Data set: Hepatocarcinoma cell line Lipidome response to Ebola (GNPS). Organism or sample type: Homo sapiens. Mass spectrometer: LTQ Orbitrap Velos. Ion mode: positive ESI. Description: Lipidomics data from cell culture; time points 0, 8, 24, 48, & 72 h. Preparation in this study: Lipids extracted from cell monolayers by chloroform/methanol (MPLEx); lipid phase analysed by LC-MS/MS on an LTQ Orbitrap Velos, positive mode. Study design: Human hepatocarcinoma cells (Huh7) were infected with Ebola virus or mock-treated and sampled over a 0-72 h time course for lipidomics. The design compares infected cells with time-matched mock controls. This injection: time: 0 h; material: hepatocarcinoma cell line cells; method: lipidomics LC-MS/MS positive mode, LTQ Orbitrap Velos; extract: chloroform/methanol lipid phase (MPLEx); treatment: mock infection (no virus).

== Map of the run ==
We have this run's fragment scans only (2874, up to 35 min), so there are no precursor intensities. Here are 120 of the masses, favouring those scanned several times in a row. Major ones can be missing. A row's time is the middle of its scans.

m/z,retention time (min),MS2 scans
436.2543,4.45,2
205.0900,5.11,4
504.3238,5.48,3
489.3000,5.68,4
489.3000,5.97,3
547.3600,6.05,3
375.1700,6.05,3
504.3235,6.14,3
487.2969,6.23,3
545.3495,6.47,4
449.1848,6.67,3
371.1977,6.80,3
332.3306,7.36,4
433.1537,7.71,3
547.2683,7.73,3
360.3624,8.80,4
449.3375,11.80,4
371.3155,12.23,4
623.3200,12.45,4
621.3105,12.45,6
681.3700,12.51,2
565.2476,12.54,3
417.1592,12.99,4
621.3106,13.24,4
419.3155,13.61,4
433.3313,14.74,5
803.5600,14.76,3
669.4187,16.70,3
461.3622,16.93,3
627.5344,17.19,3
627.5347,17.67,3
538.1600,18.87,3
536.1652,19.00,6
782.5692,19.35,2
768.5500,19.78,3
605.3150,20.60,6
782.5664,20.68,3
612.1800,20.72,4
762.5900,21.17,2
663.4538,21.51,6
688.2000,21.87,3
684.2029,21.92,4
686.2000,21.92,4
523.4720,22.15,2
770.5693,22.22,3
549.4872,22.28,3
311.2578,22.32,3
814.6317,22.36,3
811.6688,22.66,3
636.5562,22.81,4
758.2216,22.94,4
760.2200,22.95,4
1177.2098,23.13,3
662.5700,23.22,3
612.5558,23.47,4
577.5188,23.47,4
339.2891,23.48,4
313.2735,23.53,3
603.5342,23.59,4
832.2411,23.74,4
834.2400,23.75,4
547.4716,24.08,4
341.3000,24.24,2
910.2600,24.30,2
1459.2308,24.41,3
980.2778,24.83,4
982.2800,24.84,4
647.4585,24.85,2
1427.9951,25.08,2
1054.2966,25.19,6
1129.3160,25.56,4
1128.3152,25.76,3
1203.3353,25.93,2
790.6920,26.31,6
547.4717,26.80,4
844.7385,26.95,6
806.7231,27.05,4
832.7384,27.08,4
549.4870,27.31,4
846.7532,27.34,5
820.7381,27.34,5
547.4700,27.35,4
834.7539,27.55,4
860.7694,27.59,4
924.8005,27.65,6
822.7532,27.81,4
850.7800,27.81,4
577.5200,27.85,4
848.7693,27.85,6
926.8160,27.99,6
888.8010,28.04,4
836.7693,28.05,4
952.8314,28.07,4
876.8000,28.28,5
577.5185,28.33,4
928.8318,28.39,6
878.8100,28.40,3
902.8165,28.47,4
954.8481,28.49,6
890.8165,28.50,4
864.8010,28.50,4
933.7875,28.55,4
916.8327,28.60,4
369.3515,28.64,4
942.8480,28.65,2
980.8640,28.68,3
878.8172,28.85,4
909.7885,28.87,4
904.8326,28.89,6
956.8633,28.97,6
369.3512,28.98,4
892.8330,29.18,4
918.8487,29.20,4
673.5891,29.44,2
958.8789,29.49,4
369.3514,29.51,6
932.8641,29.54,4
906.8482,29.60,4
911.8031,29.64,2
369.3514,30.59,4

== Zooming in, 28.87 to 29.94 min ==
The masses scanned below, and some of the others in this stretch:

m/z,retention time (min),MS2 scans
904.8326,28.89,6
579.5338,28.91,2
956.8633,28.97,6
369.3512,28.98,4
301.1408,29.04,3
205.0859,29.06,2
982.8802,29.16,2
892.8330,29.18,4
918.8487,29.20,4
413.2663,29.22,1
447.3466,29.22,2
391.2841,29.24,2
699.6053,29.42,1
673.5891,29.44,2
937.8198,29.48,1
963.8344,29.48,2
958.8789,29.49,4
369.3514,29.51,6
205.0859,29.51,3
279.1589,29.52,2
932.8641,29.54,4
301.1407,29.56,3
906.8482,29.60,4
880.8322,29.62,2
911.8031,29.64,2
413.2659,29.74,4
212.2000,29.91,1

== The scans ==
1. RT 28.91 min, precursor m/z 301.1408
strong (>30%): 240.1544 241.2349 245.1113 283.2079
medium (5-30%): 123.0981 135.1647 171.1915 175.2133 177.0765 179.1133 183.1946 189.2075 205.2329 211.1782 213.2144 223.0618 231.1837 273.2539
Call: Ion formula C16H22NaO4+; adduct and structure open. This ion alone may not settle the call. Some main peaks are unassigned, so the spectrum may be mixed.

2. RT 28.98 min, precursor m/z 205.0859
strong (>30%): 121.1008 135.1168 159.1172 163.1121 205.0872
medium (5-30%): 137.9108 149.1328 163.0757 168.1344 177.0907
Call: Ion formula probably C12H13O3+. A better scan would help confirm this.

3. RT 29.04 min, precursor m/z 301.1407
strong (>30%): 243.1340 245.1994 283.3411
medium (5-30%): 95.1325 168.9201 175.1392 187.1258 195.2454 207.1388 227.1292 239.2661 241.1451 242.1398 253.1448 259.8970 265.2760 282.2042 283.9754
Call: Ion formula probably C16H22NaO4+.

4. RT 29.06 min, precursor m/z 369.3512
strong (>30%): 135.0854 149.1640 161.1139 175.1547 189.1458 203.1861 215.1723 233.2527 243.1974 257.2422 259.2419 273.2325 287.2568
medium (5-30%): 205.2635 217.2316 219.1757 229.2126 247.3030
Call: Ion formula C27H45+; adduct and structure open. A better scan would help confirm this. Some main peaks are unassigned, so the spectrum may be mixed.

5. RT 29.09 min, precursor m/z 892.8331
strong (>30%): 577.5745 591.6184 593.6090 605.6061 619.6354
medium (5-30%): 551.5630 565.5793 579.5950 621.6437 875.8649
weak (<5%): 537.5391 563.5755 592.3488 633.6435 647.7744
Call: Ion formula C56H110NO6+; adduct and structure open. A better scan would help confirm this.

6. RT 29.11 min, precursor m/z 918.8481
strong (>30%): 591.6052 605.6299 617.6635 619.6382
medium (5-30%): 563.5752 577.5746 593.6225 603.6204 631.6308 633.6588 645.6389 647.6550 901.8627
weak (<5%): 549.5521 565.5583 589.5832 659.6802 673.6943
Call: Ion formula probably C58H112NO6+.

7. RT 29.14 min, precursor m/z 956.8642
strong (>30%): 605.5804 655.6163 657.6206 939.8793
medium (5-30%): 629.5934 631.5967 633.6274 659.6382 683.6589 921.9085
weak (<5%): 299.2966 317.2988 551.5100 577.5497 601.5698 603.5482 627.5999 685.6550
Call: Ion formula C61H114NO6+; adduct and structure open. A better scan would help confirm this. Some main peaks are unassigned, so the spectrum may be mixed.

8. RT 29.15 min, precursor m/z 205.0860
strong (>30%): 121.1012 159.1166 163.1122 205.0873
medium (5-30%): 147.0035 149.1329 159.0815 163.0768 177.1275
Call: Ion formula probably C12H13O3+. A better scan would help confirm this.

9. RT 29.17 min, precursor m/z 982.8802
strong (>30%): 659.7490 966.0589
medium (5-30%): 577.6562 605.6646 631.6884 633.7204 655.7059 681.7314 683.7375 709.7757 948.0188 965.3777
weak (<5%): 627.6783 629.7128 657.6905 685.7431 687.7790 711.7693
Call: Ion formula probably C63H116NO6+.

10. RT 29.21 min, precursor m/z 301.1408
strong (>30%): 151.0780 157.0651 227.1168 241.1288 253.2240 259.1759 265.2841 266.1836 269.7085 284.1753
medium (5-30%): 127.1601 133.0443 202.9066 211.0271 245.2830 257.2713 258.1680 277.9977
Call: Ion formula C16H22NaO4+; adduct and structure open. This ion alone may not settle the call. Some main peaks are unassigned, so the spectrum may be mixed.

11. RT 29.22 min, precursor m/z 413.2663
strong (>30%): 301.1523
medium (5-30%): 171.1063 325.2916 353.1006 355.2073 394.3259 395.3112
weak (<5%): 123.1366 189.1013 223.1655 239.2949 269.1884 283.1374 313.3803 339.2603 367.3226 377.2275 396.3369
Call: Ion formula probably C24H38NaO4+. A better scan would help confirm this. Some main peaks are unassigned, so the spectrum may be mixed.

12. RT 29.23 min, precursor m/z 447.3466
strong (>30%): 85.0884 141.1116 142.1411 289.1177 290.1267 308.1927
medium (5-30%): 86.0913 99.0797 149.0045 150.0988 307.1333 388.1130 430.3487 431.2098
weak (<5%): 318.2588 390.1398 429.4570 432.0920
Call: Ion formula probably C28H47O4+. Some main peaks are unassigned, so the spectrum may be mixed.

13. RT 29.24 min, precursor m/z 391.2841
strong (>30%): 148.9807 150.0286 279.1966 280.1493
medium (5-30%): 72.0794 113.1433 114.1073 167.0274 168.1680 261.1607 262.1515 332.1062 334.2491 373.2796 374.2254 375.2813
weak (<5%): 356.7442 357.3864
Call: Ion formula probably C24H39O4+. Some main peaks are unassigned, so the spectrum may be mixed.

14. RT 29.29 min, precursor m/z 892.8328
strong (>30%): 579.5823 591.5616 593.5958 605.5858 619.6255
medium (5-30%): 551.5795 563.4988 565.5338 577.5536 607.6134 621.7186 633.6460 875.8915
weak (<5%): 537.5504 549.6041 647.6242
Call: Ion formula probably C56H110NO6+. A better scan would help confirm this.

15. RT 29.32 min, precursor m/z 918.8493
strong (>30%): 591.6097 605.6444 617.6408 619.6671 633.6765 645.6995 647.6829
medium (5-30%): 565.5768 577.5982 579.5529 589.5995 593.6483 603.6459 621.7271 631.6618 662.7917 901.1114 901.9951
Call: Ion formula probably C58H112NO6+.

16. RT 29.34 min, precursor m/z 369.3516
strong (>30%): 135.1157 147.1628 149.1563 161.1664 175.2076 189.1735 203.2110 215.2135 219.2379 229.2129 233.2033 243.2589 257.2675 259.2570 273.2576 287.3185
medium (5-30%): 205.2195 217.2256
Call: Ion formula probably C27H45+. A better scan would help confirm this. Some main peaks are unassigned, so the spectrum may be mixed.

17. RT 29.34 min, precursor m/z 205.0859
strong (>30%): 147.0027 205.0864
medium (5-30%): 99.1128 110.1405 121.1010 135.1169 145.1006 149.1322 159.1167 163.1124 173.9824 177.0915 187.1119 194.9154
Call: Ion formula C12H13O3+; adduct and structure open. A better scan would help confirm this.

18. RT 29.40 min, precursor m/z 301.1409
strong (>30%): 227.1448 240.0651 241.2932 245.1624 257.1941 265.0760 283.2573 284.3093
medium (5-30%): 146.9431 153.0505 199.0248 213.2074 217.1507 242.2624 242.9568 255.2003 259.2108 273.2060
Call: Ion formula probably C16H22NaO4+. A better scan would help confirm this. Some main peaks are unassigned, so the spectrum may be mixed.

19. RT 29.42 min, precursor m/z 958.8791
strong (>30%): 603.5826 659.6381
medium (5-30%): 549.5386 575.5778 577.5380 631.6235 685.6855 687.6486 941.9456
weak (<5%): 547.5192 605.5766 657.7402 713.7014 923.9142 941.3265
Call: Ion formula C61H116NO6+; adduct and structure open.

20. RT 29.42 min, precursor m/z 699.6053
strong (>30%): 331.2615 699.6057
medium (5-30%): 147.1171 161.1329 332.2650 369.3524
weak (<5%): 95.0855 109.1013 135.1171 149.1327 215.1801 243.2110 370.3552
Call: Likely the lipid CE 20:2 (C47H80O2, [M+Na]+). (p = 0.71).
Peak assignments:
699.6057 = precursor
369.3524 = C27H45+
331.2615 = C20H36NaO2+
161.1329 = C12H17+
149.1327 = C11H17+
147.1171 = C11H15+
135.1171 = C10H15+

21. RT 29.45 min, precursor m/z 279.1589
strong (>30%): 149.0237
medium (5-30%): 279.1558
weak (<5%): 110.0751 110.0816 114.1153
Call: Likely formula C16H22O4 ([M+H]+, ion C16H23O4+). (p = 0.77). Likely class: Benzene and substituted derivatives.
Peak assignments:
149.0237 = C8H5O3+
Chance of each structure for C16H22O4 [M+H]+:
Dibutyl phthalate, CCCCOC(=O)c1ccccc1C(=O)OCCCC, p=27%
Diisobutyl phthalate, CC(C)COC(=O)c1ccccc1C(=O)OCC(C)C, p=8%
Octyl hydrogen phthalate, CCCCCCCCOC(=O)c1ccccc1C(=O)O, p=8%
none of these, p=57%

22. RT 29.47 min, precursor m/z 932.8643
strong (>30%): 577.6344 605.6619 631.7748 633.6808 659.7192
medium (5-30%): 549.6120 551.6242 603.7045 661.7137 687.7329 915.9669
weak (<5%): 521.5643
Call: Ion formula probably C59H114NO6+.

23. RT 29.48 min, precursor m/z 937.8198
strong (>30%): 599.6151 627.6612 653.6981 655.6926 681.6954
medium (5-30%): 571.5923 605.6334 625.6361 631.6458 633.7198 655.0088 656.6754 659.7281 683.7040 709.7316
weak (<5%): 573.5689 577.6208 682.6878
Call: Ion formula C59H110NaO6+; adduct and structure open. A better scan would help confirm this.

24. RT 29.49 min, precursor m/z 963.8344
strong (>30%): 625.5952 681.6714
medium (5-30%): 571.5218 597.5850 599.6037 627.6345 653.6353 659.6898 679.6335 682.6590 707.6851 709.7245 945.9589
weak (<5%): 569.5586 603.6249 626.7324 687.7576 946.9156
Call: Ion formula probably C61H112NaO6+. A better scan would help confirm this.

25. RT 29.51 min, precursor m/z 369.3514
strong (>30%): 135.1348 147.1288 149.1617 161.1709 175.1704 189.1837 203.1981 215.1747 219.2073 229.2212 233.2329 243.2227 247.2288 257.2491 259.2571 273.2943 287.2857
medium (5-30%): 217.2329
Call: Ion formula C27H45+; adduct and structure open. A better scan would help confirm this. Some main peaks are unassigned, so the spectrum may be mixed.

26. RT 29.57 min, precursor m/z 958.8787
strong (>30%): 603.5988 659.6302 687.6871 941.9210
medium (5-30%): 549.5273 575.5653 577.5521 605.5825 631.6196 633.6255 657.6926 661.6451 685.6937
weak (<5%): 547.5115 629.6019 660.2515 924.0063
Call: Ion formula probably C61H116NO6+.

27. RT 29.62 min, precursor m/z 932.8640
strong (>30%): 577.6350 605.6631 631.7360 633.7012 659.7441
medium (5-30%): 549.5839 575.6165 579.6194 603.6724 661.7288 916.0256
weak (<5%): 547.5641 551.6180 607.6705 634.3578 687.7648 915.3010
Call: Ion formula probably C59H114NO6+. A better scan would help confirm this.

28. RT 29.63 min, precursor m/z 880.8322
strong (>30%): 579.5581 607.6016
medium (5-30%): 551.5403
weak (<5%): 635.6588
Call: Ion formula C55H110NO6+; adduct and structure open. (p = 0.96). Likely class: Glycerolipids. A better scan would help confirm this.
Peak assignments:
607.6016 = C40H79O3+
551.5403 = C36H71O3+

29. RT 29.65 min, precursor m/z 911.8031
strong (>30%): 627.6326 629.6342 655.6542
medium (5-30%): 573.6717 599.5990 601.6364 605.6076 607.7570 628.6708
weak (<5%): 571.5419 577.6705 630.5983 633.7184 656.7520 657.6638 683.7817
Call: Ion formula C57H108NaO6+; adduct and structure open. A better scan would help confirm this.

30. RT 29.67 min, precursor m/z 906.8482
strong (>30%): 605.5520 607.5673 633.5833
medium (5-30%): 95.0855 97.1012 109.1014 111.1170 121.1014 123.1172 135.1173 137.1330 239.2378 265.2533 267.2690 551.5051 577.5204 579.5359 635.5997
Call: [M+NH4]+ of TG 54:1, C57H108O6 (rule-based lipid annotation). Sum composition; the individual chains are not resolved.
Peak assignments:
635.5997 = C41H79O4+
633.5833 = C41H77O4+
607.5673 = C39H75O4+
605.5520 = C39H73O4+
579.5359 = C37H71O4+
577.5204 = C37H69O4+
551.5051 = C35H67O4+
267.2690 = C18H35O+
265.2533 = C18H33O+
239.2378 = C16H31O+
137.1330 = C10H17+
135.1173 = C10H15+
123.1172 = C9H15+
121.1014 = C9H13+
111.1170 = C8H15+
109.1014 = C8H13+
97.1012 = C7H13+
95.0855 = C7H11+

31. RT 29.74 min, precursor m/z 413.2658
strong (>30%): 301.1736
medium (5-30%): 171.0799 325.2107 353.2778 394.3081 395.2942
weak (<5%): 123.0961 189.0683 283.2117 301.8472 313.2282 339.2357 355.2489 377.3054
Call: Ion formula probably C24H38NaO4+. A better scan would help confirm this. Some main peaks are unassigned, so the spectrum may be mixed.

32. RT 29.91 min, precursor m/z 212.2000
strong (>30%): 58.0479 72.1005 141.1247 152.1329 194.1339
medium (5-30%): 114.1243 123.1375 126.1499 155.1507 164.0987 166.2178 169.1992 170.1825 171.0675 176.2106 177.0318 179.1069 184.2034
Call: Ion formula probably C13H26NO+. A better scan would help confirm this. Some main peaks are unassigned, so the spectrum may be mixed.

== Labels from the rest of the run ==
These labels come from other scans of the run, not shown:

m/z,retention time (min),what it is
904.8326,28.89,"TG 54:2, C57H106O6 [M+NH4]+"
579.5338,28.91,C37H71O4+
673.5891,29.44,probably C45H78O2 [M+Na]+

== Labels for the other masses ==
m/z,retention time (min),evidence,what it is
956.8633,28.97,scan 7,probably C61H114NO6+ (the spectrum may be mixed)
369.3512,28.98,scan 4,probably C27H45+ (the spectrum may be mixed)
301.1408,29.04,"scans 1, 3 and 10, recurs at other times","probably C16H22NaO4+ (the spectrum may be mixed) (perhaps background, or a peak's tail)"
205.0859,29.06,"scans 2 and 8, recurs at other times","tentatively C12H13O3+ (perhaps background, or a peak's tail)"
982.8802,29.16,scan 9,tentatively C63H116NO6+
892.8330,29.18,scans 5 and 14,probably C56H110NO6+
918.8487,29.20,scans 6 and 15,tentatively C58H112NO6+
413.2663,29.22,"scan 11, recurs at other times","tentatively C24H38NaO4+ (the spectrum may be mixed) (perhaps background, or a peak's tail)"
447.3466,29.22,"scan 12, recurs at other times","tentatively C28H47O4+ (the spectrum may be mixed) (perhaps background, or a peak's tail)"
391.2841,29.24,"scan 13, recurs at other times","tentatively C24H39O4+ (the spectrum may be mixed) (perhaps background, or a peak's tail)"
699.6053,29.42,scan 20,"likely CE 20:2, C47H80O2 [M+Na]+"
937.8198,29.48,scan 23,probably C59H110NaO6+
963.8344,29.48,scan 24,tentatively C61H112NaO6+
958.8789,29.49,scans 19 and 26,probably C61H116NO6+
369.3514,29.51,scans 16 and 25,tentatively C27H45+ (the spectrum may be mixed)
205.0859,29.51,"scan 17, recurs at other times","probably C12H13O3+ (perhaps background, or a peak's tail)"
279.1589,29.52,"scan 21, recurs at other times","probably C16H22O4 [M+H]+ (perhaps background, or a peak's tail)"
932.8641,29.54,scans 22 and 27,tentatively C59H114NO6+
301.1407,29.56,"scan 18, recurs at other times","tentatively C16H22NaO4+ (the spectrum may be mixed) (perhaps background, or a peak's tail)"
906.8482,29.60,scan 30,"TG 54:1, C57H108O6 [M+NH4]+"
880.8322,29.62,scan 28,probably C55H110NO6+
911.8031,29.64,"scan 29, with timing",probably [M+Na]+ of the molecule that gives 906.8482 (TG 54:1)
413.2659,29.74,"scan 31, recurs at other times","tentatively C24H38NaO4+ (the spectrum may be mixed) (perhaps background, or a peak's tail)"
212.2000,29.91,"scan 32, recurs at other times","tentatively C13H26NO+ (the spectrum may be mixed) (perhaps background, or a peak's tail)"

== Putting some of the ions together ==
- At 29.60 min, 2 masses probably come from one molecule, TG 54:1 (C57H108O6): 906.8482 [M+NH4]+ and 911.8031 [M+Na]+.